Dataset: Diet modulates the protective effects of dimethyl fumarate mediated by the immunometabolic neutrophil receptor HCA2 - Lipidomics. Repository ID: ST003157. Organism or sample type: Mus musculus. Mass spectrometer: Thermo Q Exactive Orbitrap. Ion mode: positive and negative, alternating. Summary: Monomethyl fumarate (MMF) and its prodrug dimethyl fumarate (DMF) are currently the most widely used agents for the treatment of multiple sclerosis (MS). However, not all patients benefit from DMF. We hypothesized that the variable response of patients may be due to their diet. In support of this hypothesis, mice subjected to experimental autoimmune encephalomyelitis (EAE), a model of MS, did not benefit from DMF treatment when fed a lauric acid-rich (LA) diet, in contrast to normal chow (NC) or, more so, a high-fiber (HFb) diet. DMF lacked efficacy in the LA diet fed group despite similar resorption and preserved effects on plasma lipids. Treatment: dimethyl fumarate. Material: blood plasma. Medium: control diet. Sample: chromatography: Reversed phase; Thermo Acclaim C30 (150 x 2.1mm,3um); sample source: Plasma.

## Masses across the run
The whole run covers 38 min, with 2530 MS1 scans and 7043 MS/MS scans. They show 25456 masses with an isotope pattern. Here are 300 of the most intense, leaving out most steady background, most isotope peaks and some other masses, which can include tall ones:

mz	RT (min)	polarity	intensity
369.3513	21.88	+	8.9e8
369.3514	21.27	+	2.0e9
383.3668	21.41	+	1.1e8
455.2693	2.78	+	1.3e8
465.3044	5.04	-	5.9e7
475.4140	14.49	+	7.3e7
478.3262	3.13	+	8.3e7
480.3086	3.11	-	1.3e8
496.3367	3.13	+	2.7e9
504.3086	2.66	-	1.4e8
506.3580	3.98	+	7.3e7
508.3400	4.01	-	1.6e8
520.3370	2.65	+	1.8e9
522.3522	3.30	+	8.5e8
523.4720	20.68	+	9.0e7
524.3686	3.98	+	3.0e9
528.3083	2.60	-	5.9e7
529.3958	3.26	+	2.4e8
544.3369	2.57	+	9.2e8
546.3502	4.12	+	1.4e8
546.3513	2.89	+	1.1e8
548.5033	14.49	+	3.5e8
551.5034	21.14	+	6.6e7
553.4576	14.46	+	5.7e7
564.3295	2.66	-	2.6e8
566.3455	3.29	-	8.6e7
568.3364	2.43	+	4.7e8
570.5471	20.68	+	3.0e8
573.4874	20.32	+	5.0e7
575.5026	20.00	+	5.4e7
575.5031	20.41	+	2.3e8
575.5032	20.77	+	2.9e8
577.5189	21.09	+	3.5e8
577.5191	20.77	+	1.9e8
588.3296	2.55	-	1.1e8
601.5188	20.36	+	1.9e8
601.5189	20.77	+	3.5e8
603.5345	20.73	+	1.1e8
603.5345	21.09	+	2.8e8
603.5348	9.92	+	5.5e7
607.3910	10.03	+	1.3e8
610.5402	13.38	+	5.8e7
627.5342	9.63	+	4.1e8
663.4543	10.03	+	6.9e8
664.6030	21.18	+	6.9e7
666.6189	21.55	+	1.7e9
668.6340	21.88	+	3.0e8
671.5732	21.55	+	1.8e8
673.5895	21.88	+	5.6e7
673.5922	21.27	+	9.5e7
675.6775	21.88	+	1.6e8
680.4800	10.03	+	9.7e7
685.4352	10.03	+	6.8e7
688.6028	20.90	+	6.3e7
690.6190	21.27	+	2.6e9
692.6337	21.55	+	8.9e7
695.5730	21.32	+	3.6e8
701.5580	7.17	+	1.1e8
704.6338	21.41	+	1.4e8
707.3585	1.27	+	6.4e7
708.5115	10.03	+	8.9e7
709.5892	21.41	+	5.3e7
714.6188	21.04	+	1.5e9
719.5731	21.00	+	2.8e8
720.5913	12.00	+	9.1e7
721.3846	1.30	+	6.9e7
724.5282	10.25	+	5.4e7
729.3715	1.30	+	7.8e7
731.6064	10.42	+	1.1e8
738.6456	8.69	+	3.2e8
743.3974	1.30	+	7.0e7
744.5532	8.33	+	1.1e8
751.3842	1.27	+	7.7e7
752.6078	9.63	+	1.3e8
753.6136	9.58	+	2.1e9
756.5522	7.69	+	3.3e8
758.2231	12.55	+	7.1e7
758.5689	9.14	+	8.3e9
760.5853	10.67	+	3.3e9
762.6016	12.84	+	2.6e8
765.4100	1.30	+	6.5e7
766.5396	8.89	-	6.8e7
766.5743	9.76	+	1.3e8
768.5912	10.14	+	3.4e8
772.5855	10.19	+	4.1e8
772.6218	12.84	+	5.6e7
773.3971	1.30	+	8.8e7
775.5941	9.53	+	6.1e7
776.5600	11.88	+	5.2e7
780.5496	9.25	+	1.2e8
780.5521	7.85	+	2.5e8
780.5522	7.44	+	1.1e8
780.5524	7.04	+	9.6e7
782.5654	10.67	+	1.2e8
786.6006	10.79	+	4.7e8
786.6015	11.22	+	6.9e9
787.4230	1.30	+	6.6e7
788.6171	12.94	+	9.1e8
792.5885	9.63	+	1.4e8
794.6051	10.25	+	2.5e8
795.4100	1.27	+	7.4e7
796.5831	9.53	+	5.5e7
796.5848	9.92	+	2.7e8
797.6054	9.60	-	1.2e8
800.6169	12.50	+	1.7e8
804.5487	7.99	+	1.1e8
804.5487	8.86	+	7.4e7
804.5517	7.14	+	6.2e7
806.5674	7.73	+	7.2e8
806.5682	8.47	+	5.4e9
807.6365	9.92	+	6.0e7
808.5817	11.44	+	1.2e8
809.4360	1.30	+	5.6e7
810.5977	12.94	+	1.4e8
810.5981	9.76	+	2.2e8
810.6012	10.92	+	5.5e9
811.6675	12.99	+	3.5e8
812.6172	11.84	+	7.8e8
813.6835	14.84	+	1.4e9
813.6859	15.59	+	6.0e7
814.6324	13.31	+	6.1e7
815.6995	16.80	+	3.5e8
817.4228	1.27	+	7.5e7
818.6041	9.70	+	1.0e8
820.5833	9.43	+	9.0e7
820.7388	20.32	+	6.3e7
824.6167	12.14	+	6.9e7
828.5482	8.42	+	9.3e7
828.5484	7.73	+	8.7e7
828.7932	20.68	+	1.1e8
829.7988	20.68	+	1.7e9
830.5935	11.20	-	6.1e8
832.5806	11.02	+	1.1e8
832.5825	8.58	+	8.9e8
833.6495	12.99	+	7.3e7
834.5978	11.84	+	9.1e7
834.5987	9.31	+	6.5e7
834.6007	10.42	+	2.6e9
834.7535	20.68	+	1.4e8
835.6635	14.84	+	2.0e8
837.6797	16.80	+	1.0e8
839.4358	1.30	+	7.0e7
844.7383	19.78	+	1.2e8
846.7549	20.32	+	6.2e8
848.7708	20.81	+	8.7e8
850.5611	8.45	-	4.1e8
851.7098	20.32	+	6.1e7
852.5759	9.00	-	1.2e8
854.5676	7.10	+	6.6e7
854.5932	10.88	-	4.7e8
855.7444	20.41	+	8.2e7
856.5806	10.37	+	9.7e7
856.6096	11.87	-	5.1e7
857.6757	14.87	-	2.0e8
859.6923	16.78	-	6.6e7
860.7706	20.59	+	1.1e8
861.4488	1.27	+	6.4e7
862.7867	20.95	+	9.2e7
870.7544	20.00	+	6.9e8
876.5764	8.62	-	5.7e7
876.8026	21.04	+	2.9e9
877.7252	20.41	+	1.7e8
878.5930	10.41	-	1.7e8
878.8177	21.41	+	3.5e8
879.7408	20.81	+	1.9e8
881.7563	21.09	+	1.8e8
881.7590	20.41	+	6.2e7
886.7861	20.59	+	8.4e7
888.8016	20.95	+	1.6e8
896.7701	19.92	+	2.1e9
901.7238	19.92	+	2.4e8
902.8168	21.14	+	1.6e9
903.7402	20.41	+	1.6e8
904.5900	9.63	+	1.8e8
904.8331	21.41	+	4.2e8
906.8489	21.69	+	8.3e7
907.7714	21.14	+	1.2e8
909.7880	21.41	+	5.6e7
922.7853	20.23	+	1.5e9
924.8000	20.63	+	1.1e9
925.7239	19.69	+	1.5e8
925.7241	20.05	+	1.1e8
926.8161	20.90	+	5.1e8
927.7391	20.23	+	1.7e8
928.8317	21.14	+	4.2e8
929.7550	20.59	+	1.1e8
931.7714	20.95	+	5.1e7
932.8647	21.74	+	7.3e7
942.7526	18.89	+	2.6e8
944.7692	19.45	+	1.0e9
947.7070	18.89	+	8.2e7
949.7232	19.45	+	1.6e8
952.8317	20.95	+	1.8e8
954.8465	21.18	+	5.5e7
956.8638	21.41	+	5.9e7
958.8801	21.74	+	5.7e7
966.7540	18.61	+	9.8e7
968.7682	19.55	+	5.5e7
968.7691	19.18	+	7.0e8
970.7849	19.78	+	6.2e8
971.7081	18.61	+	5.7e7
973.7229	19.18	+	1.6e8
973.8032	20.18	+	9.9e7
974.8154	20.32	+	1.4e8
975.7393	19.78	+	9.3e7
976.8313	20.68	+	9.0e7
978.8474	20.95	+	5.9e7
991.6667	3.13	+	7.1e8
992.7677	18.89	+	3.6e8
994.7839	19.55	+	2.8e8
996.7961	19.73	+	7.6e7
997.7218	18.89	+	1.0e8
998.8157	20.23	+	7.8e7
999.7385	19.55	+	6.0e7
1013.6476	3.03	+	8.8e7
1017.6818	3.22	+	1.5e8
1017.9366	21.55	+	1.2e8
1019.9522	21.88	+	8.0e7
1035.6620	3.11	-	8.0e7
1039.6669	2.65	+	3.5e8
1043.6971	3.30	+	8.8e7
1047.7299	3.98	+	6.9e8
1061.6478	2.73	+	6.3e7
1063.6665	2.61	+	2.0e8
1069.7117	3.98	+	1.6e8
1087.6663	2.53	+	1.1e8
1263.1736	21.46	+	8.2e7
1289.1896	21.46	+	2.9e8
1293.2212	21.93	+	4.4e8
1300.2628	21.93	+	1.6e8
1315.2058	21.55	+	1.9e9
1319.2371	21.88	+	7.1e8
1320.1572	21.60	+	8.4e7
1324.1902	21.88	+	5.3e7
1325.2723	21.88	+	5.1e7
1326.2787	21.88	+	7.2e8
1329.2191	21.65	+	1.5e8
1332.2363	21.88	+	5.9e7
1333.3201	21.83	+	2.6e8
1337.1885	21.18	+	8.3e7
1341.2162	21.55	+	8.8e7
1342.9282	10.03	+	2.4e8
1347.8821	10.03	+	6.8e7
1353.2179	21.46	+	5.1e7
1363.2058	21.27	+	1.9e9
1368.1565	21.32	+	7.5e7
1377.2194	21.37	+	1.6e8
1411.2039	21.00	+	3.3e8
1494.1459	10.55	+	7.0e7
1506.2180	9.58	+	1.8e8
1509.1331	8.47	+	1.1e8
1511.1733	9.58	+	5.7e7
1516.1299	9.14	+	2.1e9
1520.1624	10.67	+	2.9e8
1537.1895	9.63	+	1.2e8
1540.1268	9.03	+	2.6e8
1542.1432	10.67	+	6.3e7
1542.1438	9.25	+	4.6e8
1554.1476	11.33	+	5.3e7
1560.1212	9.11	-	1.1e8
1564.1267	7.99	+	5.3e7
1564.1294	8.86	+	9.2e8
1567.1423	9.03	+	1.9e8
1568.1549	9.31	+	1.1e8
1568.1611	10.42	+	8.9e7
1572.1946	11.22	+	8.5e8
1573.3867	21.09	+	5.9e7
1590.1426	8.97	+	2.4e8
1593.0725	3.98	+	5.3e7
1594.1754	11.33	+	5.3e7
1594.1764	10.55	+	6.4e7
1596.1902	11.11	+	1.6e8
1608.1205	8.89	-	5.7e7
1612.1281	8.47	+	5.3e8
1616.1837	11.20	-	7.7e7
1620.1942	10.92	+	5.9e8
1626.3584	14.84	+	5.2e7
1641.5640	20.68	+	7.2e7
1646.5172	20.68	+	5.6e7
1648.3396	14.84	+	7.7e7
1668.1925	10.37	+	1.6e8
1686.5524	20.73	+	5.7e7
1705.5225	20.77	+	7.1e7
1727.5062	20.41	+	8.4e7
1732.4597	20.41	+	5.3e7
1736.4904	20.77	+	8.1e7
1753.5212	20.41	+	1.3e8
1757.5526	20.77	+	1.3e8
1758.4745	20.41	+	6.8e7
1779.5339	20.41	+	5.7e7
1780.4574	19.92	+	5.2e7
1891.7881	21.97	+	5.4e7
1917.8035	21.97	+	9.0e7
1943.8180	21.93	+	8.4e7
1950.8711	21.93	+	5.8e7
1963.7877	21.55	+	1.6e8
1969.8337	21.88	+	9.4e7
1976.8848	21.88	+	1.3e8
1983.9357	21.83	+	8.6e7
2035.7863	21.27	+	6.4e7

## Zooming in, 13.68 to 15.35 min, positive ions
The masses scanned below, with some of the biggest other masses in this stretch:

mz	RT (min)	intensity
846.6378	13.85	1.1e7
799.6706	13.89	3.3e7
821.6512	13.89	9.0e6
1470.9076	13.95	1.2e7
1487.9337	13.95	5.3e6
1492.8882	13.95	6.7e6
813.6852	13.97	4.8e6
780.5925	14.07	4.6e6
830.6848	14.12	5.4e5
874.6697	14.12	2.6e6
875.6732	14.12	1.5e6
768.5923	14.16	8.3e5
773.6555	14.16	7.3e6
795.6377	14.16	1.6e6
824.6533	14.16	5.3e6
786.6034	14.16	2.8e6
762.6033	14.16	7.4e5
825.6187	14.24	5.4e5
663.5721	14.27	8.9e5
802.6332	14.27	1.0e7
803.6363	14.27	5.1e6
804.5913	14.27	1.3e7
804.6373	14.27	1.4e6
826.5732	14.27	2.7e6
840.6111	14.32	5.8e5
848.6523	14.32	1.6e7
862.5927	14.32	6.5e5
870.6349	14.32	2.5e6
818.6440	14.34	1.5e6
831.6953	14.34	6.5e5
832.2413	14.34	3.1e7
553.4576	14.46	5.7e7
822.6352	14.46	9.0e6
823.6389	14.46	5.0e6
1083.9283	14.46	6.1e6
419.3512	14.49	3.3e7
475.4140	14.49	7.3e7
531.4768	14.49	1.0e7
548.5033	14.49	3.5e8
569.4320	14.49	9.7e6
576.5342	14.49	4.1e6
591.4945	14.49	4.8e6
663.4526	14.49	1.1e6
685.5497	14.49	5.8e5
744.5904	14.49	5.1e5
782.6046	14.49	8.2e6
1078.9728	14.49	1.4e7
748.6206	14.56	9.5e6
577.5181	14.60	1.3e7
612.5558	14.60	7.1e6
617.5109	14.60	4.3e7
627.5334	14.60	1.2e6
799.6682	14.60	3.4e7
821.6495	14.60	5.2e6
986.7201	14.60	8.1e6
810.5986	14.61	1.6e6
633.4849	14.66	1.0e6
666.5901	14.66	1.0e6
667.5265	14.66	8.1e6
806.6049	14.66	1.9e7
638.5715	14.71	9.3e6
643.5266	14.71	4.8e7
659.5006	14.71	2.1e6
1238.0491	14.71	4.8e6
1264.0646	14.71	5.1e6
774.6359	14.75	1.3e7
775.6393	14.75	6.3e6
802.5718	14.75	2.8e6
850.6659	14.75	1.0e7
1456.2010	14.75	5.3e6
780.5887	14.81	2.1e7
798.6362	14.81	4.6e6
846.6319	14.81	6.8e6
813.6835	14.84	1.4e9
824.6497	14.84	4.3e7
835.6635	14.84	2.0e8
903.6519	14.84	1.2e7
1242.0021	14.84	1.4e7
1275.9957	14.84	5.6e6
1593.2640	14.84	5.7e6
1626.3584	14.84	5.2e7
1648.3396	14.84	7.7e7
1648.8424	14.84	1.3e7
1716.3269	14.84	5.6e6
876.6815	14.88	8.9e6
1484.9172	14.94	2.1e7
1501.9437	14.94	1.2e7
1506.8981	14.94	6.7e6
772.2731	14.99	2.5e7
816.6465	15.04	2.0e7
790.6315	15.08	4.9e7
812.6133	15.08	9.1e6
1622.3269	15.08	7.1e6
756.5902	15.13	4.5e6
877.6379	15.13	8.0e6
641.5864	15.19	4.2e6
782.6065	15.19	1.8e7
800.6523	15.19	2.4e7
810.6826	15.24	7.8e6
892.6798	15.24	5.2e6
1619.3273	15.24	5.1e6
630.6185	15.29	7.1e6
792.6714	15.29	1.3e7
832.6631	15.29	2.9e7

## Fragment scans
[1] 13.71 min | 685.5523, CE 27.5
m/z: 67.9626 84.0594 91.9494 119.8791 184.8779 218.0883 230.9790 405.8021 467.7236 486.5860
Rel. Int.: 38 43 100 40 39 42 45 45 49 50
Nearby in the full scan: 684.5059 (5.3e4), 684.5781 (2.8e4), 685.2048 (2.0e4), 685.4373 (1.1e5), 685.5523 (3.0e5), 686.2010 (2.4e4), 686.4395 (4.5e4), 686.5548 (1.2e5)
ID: Likely inorganic or metal-containing ion.

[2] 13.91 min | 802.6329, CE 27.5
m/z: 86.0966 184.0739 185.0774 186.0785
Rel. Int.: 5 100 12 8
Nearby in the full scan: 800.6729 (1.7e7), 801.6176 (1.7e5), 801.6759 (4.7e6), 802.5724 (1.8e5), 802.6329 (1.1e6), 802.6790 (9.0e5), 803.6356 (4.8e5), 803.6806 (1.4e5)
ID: Level 3: PC 37:1 | C45H88NO8P | [M+H]+.
Annotated peaks: 184.0739 = C5H15NO4P+; 86.0966 = C5H12N+

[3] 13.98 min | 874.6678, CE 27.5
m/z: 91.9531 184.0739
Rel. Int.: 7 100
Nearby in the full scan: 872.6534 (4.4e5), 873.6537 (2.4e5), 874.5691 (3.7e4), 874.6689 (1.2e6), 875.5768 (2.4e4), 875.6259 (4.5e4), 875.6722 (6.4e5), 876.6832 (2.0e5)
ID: Level 3: PC O-44:7 | C52H92NO7P | [M+H]+. Only the total of carbons and double bonds is known.
Annotated peaks: 184.0739 = C5H15NO4P+

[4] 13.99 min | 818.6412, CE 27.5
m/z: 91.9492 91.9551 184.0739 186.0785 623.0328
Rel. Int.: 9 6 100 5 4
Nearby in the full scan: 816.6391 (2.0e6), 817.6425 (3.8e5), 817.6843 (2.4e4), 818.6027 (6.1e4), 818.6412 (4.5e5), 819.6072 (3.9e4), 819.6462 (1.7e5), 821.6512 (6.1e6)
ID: Composition C47H90NNaO6P+; not identified further. Another ion of the same compound would help confirm this.

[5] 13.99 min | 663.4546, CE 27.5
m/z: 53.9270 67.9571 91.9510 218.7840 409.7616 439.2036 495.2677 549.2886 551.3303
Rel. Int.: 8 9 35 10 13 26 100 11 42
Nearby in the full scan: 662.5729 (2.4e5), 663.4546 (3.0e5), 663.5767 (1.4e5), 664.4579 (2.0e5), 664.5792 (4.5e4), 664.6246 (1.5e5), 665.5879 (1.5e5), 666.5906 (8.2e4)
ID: Tentatively Tris(2,4-di-tert-butylphenyl)phosphate, CC(C)(C)c1ccc(OP(=O)(Oc2ccc(C(C)(C)C)cc2C(C)(C)C)Oc2ccc(C(C)(C)C)cc2C(C)(C)C)c(C(C)(C)C)c1 (C42H63O4P, [M+H]+). A better scan would help confirm this.
Annotated peaks: 551.3303 = C34H48O4P+; 495.2677 = C30H40O4P+; 439.2036 = C26H32O4P+
Structure candidates for C42H63O4P [M+H]+, most likely first: Tris(2,4-di-tert-butylphenyl)phosphate, CC(C)(C)c1ccc(OP(=O)(Oc2ccc(C(C)(C)C)cc2C(C)(C)C)Oc2ccc(C(C)(C)C)cc2C(C)(C)C)c(C(C)(C)C)c1 (0.64); tris(3,5-ditert-butylphenyl) phosphate, CC(C)(C)c1cc(OP(=O)(Oc2cc(C(C)(C)C)cc(C(C)(C)C)c2)Oc2cc(C(C)(C)C)cc(C(C)(C)C)c2)cc(C(C)(C)C)c1 (0.06); something else (0.30)

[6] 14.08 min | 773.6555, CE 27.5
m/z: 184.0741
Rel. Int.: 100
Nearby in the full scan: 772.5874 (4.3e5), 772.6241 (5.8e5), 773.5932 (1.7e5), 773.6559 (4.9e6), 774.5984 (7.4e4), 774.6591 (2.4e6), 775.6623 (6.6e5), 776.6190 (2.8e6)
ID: C44H90N2O6P+; most likely C44H89N2O6P as [M+H]+. No structure assigned. Class: Sphingolipids.
Annotated peaks: 184.0741 = C5H15NO4P+

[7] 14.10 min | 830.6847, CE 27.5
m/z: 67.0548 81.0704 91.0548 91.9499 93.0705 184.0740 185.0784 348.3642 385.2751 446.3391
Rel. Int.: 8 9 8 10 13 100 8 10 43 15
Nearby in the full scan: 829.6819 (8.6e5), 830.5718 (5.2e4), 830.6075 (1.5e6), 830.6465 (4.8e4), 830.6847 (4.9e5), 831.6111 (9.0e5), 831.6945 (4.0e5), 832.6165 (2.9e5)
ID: Small ions: 93.0705 C7H9+, 91.0548 C7H7+, 81.0704 C6H9+, 67.0548 C5H7+. The spectrum may be mixed.

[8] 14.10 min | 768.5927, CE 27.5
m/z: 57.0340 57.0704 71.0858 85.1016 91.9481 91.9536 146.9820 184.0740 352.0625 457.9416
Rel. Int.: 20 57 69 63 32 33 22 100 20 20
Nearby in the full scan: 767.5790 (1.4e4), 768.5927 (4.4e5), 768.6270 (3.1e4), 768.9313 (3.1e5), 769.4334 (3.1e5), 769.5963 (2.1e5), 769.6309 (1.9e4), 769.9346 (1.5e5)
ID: Small ions: 85.1016 C6H13+, 71.0858 C5H11+, 57.0704 C4H9+, 57.0340 C3H5O+.

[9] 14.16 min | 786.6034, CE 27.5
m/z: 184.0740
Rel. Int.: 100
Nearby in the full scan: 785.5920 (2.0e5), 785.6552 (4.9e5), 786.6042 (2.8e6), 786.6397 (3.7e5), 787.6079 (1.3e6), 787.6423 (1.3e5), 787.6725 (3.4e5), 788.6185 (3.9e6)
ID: Level 3: PC 36:2 | C44H84NO8P | [M+H]+.
Annotated peaks: 184.0740 = C5H15NO4P+

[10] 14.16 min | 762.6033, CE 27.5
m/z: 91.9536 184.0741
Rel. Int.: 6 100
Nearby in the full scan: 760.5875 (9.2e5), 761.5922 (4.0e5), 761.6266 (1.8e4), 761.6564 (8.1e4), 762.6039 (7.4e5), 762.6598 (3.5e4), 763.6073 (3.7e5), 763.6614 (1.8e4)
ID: [M+H]+ of PC 34:0, C42H84NO8P (rule-based lipid annotation). Only the total of carbons and double bonds is known.
Annotated peaks: 184.0741 = C5H15NO4P+

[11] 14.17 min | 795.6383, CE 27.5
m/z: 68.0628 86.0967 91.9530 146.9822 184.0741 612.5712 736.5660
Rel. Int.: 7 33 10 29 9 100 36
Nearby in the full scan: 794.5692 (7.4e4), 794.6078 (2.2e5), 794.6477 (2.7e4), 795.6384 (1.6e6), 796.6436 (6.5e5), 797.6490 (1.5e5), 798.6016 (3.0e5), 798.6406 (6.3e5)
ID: Elutes with scan 6, and together they fit one molecule, C44H89N2O6P, as [M+H]+ there and [M+Na]+ here. Probably SM 39:1;O2, C44H89N2O6P, as [M+Na]+.
Annotated peaks: 736.5660 = C41H80NNaO6P+ (loss of C3H9N); 146.9822 = C2H5NaO4P+; 86.0967 = C5H12N+

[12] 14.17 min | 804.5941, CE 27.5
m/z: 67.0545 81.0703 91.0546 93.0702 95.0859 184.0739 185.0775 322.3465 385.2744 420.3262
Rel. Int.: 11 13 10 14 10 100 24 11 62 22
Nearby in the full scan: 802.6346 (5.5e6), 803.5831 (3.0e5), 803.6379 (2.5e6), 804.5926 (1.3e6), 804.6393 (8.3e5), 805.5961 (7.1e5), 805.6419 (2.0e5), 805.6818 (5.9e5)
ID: Composition C47H83NO7P+; not identified further. Class: Glycerophospholipids.
Annotated peaks: 322.3465 = C22H44N+; 184.0739 = C5H15NO4P+; 95.0859 = C7H11+; 93.0702 = C7H9+; 91.0546 = C7H7+; 81.0703 = C6H9+; 67.0545 = C5H7+

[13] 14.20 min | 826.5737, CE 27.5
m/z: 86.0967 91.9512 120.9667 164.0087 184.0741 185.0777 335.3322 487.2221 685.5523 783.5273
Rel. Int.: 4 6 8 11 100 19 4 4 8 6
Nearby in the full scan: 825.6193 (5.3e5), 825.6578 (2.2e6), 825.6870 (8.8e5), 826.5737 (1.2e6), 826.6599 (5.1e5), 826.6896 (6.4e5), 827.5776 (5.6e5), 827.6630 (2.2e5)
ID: Composition C47H82NNaO7P+; not identified further. Class: Glycerophospholipids. Another ion of the same compound would help confirm this.
Annotated peaks: 783.5273 = C45H77NaO7P+ (loss of C2H5N); 487.2221 = C25H37NaO6P+; 335.3322 = C23H43O+; 164.0087 = C2H8NNaO4P+; 86.0967 = C5H12N+

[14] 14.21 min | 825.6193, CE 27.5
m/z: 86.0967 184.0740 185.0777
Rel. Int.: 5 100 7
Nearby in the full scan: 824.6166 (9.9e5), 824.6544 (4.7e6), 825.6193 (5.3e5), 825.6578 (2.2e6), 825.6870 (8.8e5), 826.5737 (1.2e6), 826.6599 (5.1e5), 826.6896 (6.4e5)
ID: Best ion formula, uncertain: C47H87NO8P+. The spectrum may be mixed.

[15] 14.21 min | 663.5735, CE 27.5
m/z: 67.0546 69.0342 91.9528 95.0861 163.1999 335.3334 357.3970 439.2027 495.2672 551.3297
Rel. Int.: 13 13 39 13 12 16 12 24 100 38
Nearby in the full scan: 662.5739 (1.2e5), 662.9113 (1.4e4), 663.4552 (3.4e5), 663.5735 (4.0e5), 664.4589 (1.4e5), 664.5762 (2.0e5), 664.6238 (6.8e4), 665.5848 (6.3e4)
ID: Best ion formula, uncertain: C41H76NO5+. What was isolated is the M+1 isotope of that ion.

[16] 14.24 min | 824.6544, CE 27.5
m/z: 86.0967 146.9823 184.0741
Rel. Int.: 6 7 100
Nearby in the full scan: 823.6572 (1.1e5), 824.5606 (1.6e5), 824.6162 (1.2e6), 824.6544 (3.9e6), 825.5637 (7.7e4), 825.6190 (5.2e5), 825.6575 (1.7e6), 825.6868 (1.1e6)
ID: Lipid PC O-40:4 (C48H90NO7P, [M+H]+); chains and positions are not fixed.
Annotated peaks: 184.0741 = C5H15NO4P+; 86.0967 = C5H12N+

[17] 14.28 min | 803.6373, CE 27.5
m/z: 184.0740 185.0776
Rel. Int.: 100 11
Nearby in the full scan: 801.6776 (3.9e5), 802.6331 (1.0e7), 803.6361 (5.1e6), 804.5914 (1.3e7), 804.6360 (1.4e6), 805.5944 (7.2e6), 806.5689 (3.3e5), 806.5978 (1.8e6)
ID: Lipid PC 37:1 (C45H88NO8P, [M+H]+); chains and positions are not fixed. What was isolated is the M+1 isotope of that ion.

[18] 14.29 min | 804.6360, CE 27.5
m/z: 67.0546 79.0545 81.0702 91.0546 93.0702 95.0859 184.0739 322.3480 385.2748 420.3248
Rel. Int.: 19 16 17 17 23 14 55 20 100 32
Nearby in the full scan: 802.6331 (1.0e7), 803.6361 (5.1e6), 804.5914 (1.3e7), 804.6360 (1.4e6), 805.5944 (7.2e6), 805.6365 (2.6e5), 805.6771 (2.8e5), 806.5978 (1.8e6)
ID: Probably PC 37:1, C45H88NO8P, as [M+H]+. What was isolated is the M+2 isotope of that ion. The spectrum may be mixed.

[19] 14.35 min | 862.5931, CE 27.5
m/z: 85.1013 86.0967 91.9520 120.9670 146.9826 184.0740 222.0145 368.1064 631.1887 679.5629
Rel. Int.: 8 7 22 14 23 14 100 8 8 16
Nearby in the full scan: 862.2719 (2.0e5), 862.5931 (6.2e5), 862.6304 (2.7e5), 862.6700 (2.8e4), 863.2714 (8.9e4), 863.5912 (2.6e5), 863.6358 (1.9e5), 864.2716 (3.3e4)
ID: Best ion formula, uncertain: C47H86NNaO9P+. Another ion of the same compound would help confirm this.
Annotated peaks: 222.0145 = C4H10NNaO6P+; 146.9826 = C2H5NaO4P+; 86.0967 = C5H12N+; 85.1013 = C6H13+

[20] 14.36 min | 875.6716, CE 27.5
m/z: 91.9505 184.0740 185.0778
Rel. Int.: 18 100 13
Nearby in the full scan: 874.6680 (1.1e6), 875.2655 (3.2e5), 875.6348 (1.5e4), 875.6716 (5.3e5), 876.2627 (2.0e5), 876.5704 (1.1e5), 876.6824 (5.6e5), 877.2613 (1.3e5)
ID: Probably PC O-44:7, C52H92NO7P, as [M+H]+. What was isolated is the M+1 isotope of that ion.

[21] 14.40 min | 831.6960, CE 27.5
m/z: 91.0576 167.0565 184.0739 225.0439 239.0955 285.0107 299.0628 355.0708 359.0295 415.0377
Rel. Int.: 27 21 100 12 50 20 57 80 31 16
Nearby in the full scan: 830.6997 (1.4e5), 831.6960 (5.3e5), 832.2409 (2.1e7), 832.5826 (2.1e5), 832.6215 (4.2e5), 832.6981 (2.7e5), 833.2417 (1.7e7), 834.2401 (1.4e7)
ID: Likely siloxane background ion.

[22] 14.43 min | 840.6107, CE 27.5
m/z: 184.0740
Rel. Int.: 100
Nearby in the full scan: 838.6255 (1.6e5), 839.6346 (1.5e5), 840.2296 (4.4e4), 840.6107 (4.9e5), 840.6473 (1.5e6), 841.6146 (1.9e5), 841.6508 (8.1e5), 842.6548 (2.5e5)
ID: Best ion formula, uncertain: C45H88NNaO9P+. Another ion of the same compound would help confirm this. The spectrum may be mixed.

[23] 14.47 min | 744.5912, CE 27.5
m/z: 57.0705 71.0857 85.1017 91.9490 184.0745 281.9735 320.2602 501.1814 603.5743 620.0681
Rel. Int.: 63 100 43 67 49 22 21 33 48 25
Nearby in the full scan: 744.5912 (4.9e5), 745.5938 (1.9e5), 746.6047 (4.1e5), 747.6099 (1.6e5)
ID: Best ion formula, uncertain: C42H83NO7P+.
Annotated peaks: 603.5743 = C40H75O3+; 320.2602 = C20H34NO2+; 184.0745 = C5H15NO4P+; 85.1017 = C6H13+; 71.0857 = C5H11+; 57.0705 = C4H9+

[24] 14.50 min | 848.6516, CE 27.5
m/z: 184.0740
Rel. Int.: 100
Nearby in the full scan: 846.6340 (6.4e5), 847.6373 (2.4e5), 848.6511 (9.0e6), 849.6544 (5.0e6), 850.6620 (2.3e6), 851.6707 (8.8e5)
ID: [M+H]+ of PC O-42:6, C50H90NO7P (rule-based lipid annotation).
Annotated peaks: 184.0740 = C5H15NO4P+

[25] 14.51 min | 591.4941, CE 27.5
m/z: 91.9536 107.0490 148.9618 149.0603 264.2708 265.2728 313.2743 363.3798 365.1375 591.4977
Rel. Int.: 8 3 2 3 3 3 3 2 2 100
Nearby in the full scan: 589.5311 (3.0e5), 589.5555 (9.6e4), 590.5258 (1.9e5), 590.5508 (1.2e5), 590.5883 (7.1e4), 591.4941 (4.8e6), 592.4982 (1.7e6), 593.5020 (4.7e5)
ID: Composition C35H68NaO5+; not identified further. A better scan would help confirm this.

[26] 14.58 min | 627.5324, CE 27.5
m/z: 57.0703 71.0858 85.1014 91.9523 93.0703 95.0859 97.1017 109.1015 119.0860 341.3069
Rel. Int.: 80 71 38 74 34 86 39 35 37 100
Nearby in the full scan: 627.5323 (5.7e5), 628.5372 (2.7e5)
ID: Small ions: 119.0860 C9H11+, 109.1015 C8H13+, 97.1017 C7H13+, 95.0859 C7H11+, 93.0703 C7H9+, 85.1014 C6H13+, 71.0858 C5H11+, 57.0703 C4H9+. Candidate ion formulas, none certain: C41H71O4+ 0.42.

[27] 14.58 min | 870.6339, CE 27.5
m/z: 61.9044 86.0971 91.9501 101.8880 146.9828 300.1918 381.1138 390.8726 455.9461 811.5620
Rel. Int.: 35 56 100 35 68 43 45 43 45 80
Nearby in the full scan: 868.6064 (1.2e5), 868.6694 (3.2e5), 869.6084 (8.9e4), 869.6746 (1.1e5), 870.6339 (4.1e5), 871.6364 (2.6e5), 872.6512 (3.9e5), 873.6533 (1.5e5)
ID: Appears at about the same time as scan 24, and together they fit one molecule, C50H90NO7P, as [M+H]+ there and [M+Na]+ here. The ion is then C50H90NNaO7P+.

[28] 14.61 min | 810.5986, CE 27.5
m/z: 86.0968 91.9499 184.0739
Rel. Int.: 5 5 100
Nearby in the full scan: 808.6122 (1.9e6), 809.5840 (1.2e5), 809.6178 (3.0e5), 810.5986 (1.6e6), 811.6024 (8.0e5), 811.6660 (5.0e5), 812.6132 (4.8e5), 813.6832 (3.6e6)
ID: C46H85NO8P+; most likely C46H84NO8P as [M+H]+. No structure assigned. Class: Glycerophospholipids.
Annotated peaks: 184.0739 = C5H15NO4P+; 86.0968 = C5H12N+

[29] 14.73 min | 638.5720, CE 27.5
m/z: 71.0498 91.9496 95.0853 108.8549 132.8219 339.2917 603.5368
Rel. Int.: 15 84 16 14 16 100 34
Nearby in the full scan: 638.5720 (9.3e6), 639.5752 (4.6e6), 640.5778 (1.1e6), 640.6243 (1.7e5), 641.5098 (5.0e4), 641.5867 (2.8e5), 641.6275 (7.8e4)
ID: [M+NH4]+ of DG 18:1_18:1, C39H72O5 (rule-based lipid annotation).
Annotated peaks: 603.5368 = C39H71O4+ (loss of H2O + NH3); 339.2917 = C21H39O3+; 95.0853 = C7H11+; 71.0498 = C4H7O+

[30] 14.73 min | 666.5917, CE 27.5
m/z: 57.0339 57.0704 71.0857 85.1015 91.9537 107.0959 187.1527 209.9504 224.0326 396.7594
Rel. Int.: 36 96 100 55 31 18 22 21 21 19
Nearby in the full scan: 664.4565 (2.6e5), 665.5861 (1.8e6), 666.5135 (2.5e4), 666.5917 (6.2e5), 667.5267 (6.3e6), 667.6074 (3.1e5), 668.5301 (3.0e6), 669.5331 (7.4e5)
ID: Small ions: 85.1015 C6H13+, 71.0857 C5H11+, 57.0704 C4H9+, 57.0339 C3H5O+.

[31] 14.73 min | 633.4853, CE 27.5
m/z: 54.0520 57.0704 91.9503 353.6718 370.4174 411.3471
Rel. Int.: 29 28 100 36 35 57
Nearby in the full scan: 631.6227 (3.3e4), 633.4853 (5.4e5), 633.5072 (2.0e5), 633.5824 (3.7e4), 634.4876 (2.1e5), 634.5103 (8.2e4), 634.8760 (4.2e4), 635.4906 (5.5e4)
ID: Composition C37H70KO5+; not identified further. Another ion of the same compound would help confirm this.

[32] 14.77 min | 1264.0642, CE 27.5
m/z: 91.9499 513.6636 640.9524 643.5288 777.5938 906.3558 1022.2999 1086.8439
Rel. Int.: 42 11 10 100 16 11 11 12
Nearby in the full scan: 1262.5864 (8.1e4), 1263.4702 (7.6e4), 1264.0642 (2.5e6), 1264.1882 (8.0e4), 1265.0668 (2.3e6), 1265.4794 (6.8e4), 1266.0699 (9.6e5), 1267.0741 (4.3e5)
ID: Appears at about the same time as scan 29, and the two masses fit one molecule, C39H72O5, as [M+NH4]+ there and [2M+Na]+ here. So this ion is probably C78H144NaO10+.

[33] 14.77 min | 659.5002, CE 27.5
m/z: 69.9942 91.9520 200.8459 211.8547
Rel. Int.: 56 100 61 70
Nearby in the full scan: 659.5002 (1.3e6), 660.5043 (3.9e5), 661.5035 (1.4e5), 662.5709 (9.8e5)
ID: Appears at about the same time as scan 29, and the two masses fit one molecule, C39H72O5, as [M+NH4]+ there and [M+K]+ here. So this ion is probably C39H72KO5+.

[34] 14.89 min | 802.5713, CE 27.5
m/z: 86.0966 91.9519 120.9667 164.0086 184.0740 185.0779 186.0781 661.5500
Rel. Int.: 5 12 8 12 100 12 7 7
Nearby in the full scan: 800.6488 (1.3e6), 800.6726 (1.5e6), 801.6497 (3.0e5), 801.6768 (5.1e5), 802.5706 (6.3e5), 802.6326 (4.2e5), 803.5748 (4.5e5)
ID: Best ion formula, uncertain: C45H82NNaO7P+. Another ion of the same compound would help confirm this.
Annotated peaks: 164.0086 = C2H8NNaO4P+; 86.0966 = C5H12N+

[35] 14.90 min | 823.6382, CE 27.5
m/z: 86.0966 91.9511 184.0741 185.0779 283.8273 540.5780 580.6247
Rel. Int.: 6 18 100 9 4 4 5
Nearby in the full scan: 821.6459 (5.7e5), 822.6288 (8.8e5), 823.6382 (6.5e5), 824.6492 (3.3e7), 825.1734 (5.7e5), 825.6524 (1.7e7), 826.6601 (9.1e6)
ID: Probably PC O-40:5, C48H88NO7P, as [M+H]+. What was isolated is the M+1 isotope of that ion.

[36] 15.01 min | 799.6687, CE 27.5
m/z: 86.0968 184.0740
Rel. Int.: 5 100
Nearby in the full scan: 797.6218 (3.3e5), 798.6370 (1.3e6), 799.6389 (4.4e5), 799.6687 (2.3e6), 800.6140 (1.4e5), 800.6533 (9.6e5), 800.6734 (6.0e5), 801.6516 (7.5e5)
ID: sphingomyelin; SM 41:2;O2; C46H91N2O6P; [M+H]+.
Annotated peaks: 184.0740 = C5H15NO4P+; 86.0968 = C5H12N+

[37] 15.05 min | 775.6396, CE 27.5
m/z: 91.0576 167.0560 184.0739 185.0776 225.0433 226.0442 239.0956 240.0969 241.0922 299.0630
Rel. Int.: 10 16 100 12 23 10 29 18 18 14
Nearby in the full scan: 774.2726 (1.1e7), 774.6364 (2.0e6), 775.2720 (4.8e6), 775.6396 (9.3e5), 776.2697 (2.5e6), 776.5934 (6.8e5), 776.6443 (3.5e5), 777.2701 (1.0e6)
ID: Composition C44H89NO7P+; not identified further. What was isolated is the M+1 isotope of that ion. The spectrum may be mixed.

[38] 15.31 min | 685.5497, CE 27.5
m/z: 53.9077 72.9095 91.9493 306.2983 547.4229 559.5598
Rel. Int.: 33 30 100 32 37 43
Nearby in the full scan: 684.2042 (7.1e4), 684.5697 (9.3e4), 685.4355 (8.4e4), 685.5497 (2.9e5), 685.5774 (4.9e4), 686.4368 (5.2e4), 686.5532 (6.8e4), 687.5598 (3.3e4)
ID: Likely inorganic or metal-containing ion.

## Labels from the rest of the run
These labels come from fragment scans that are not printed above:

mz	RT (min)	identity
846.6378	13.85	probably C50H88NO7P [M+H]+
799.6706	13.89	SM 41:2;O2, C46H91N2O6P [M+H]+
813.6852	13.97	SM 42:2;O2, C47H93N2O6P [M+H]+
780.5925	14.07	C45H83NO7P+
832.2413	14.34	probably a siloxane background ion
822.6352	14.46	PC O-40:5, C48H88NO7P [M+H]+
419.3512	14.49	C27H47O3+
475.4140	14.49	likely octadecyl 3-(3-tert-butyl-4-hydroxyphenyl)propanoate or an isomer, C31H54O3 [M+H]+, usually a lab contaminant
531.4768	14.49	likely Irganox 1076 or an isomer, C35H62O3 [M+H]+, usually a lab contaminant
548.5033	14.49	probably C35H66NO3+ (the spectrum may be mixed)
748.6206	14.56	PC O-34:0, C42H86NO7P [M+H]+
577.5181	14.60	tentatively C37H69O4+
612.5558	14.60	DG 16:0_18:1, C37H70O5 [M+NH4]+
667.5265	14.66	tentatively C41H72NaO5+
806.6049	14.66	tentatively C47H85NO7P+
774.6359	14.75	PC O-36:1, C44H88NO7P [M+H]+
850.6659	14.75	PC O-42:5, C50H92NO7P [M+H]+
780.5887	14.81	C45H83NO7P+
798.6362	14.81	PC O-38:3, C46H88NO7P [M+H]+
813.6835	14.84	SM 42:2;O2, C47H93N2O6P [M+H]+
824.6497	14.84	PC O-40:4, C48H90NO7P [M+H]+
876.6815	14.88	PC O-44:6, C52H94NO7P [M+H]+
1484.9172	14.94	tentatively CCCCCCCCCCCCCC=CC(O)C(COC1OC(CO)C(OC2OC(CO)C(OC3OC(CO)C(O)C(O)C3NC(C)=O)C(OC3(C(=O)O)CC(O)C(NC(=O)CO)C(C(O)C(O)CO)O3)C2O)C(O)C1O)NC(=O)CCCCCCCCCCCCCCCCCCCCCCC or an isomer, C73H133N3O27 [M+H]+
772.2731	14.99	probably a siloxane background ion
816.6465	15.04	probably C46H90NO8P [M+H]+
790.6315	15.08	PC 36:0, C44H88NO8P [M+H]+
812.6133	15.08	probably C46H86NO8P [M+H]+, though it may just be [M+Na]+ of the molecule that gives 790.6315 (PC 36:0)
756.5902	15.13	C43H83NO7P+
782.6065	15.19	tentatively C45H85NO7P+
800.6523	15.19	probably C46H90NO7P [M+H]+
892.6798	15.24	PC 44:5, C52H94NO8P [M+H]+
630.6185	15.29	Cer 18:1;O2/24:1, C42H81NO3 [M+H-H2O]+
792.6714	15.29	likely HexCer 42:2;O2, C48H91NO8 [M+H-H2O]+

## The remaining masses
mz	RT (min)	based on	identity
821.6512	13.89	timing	probably [M+Na]+ of the molecule that gives 799.6706 (SM 41:2;O2)
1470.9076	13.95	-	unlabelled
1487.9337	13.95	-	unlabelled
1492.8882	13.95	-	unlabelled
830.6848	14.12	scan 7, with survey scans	probably an isotope peak of 829.6820
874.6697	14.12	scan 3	PC O-44:7, C52H92NO7P [M+H]+
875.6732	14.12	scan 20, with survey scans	probably an isotope peak of 874.6697
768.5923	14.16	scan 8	unlabelled
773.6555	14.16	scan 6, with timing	probably [M+H]+ of the molecule that gives 795.6377 (likely SM 39:1;O2)
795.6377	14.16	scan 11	likely SM 39:1;O2, C44H89N2O6P [M+Na]+
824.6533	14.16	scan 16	PC O-40:4, C48H90NO7P [M+H]+
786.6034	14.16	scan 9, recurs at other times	PC 36:2, C44H84NO8P [M+H]+ (perhaps background, or a peak's tail)
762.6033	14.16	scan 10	PC 34:0, C42H84NO8P [M+H]+
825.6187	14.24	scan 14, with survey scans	probably an isotope peak of 824.6159
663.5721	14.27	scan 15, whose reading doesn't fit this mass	unlabelled
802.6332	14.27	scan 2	PC 37:1, C45H88NO8P [M+H]+
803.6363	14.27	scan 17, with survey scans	probably an isotope peak of 802.6332
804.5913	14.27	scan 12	C47H83NO7P+
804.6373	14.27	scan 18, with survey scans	probably an isotope peak of 802.6332
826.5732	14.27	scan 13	probably C47H82NNaO7P+
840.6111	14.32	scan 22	tentatively C45H88NNaO9P+ (the spectrum may be mixed)
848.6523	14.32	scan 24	PC O-42:6, C50H90NO7P [M+H]+
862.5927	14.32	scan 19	tentatively C47H86NNaO9P+
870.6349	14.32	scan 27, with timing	probably [M+Na]+ of the molecule that gives 848.6523 (PC O-42:6)
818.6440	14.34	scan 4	probably C47H90NNaO6P+
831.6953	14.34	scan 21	probably a siloxane background ion
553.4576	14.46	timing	probably [M+Na]+ of the molecule that gives 531.4768 (likely Irganox 1076 or an isomer), usually a lab contaminant
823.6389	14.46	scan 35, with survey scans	probably an isotope peak of 822.6352
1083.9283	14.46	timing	probably [2M+Na]+ of the molecule that gives 531.4768 (likely Irganox 1076 or an isomer), usually a lab contaminant
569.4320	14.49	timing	probably [M+K]+ of the molecule that gives 531.4768 (likely Irganox 1076 or an isomer), usually a lab contaminant
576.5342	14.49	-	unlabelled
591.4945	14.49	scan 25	probably C35H68NaO5+
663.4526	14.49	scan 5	tentatively Tris(2,4-di-tert-butylphenyl)phosphate, C42H63O4P [M+H]+, usually a lab contaminant
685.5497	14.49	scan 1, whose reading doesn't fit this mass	unlabelled
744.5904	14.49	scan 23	tentatively C42H83NO7P+
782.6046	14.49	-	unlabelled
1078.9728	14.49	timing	probably [2M+NH4]+ of the molecule that gives 548.5033 (C35H62O3)
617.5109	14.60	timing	probably [M+Na]+ of the molecule that gives 612.5558 (DG 16:0_18:1)
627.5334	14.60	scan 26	unlabelled
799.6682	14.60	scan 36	SM 41:2;O2, C46H91N2O6P [M+H]+
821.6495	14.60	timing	probably [M+Na]+ of the molecule that gives 799.6682 (SM 41:2;O2)
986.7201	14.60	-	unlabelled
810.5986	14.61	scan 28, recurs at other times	probably C46H84NO8P [M+H]+ (perhaps background, or a peak's tail)
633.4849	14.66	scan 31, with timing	probably [M+K]+ of the molecule that gives 612.5558 (DG 16:0_18:1)
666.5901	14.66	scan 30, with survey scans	probably an isotope peak of 665.5861
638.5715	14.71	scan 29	DG 18:1_18:1, C39H72O5 [M+NH4]+
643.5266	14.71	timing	probably [M+Na]+ of the molecule that gives 638.5715 (DG 18:1_18:1)
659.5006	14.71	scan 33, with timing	probably [M+K]+ of the molecule that gives 638.5715 (DG 18:1_18:1)
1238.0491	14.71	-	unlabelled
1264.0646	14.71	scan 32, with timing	probably [2M+Na]+ of the molecule that gives 638.5715 (DG 18:1_18:1)
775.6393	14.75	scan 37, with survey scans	probably an isotope peak of 774.6359
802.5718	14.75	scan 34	tentatively C45H82NNaO7P+
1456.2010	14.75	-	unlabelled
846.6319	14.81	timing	probably [M+Na]+ of the molecule that gives 824.6497 (PC O-40:4)
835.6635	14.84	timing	probably [M+Na]+ of the molecule that gives 813.6835 (SM 42:2;O2)
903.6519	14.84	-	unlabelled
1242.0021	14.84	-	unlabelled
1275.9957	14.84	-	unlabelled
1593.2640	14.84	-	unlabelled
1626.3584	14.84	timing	probably [2M+H]+ of the molecule that gives 813.6835 (SM 42:2;O2)
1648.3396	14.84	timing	probably [2M+Na]+ of the molecule that gives 813.6835 (SM 42:2;O2)
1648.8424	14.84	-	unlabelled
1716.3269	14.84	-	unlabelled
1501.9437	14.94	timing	probably [M+NH4]+ of the molecule that gives 1484.9172 (C73H133N3O27)
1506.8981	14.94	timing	probably [M+Na]+ of the molecule that gives 1484.9172 (C73H133N3O27)
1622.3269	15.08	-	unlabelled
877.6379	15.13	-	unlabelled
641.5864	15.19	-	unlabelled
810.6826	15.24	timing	probably [M+H]+ of the molecule that gives 792.6714 (likely HexCer 42:2;O2)
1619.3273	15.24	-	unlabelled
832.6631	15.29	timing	probably [M+Na]+ of the molecule that gives 792.6714 (likely HexCer 42:2;O2)

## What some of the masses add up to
- At 13.89 min, 2 masses probably come from one molecule, SM 41:2;O2 (C46H91N2O6P): 799.6706 [M+H]+ and 821.6512 [M+Na]+.
- At 14.16 min, 2 masses probably come from one molecule, likely SM 39:1;O2 (C44H89N2O6P): 795.6377 [M+Na]+ and 773.6555 [M+H]+.
- At 14.32 min, 2 masses probably come from one molecule, PC O-42:6 (C50H90NO7P): 848.6523 [M+H]+ and 870.6349 [M+Na]+.
- At 14.49 min, 4 masses probably come from one molecule, likely Irganox 1076 or an isomer (C35H62O3), usually a lab contaminant: 531.4768 [M+H]+, 553.4576 [M+Na]+, 569.4320 [M+K]+ and 1083.9283 [2M+Na]+.
- At 14.49 min, 2 masses probably come from one molecule, C35H62O3: 548.5033 [M+NH4]+ and 1078.9728 [2M+NH4]+.
- At 14.60 min, 2 masses probably come from one molecule, SM 41:2;O2 (C46H91N2O6P): 799.6682 [M+H]+ and 821.6495 [M+Na]+.
- At 14.60 min, 3 masses probably come from one molecule, DG 16:0_18:1 (C37H70O5): 612.5558 [M+NH4]+, 617.5109 [M+Na]+ and 633.4849 [M+K]+.
- At 14.71 min, 4 masses probably come from one molecule, DG 18:1_18:1 (C39H72O5): 638.5715 [M+NH4]+, 643.5266 [M+Na]+, 659.5006 [M+K]+ and 1264.0646 [2M+Na]+.
- At 14.84 min, 4 masses probably come from one molecule, SM 42:2;O2 (C47H93N2O6P): 813.6835 [M+H]+, 835.6635 [M+Na]+, 1626.3584 [2M+H]+ and 1648.3396 [2M+Na]+.
- At 14.84 min, 2 masses probably come from one molecule, PC O-40:4 (C48H90NO7P): 824.6497 [M+H]+ and 846.6319 [M+Na]+.
- At 14.94 min, 3 masses probably come from one molecule, tentatively CCCCCCCCCCCCCC=CC(O)C(COC1OC(CO)C(OC2OC(CO)C(OC3OC(CO)C(O)C(O)C3NC(C)=O)C(OC3(C(=O)O)CC(O)C(NC(=O)CO)C(C(O)C(O)CO)O3)C2O)C(O)C1O)NC(=O)CCCCCCCCCCCCCCCCCCCCCCC or an isomer (C73H133N3O27): 1484.9172 [M+H]+, 1506.8981 [M+Na]+ and 1501.9437 [M+NH4]+.
- At 15.29 min, 3 masses probably come from one molecule, likely HexCer 42:2;O2 (C48H91NO8): 792.6714 [M+H-H2O]+, 810.6826 [M+H]+ and 832.6631 [M+Na]+.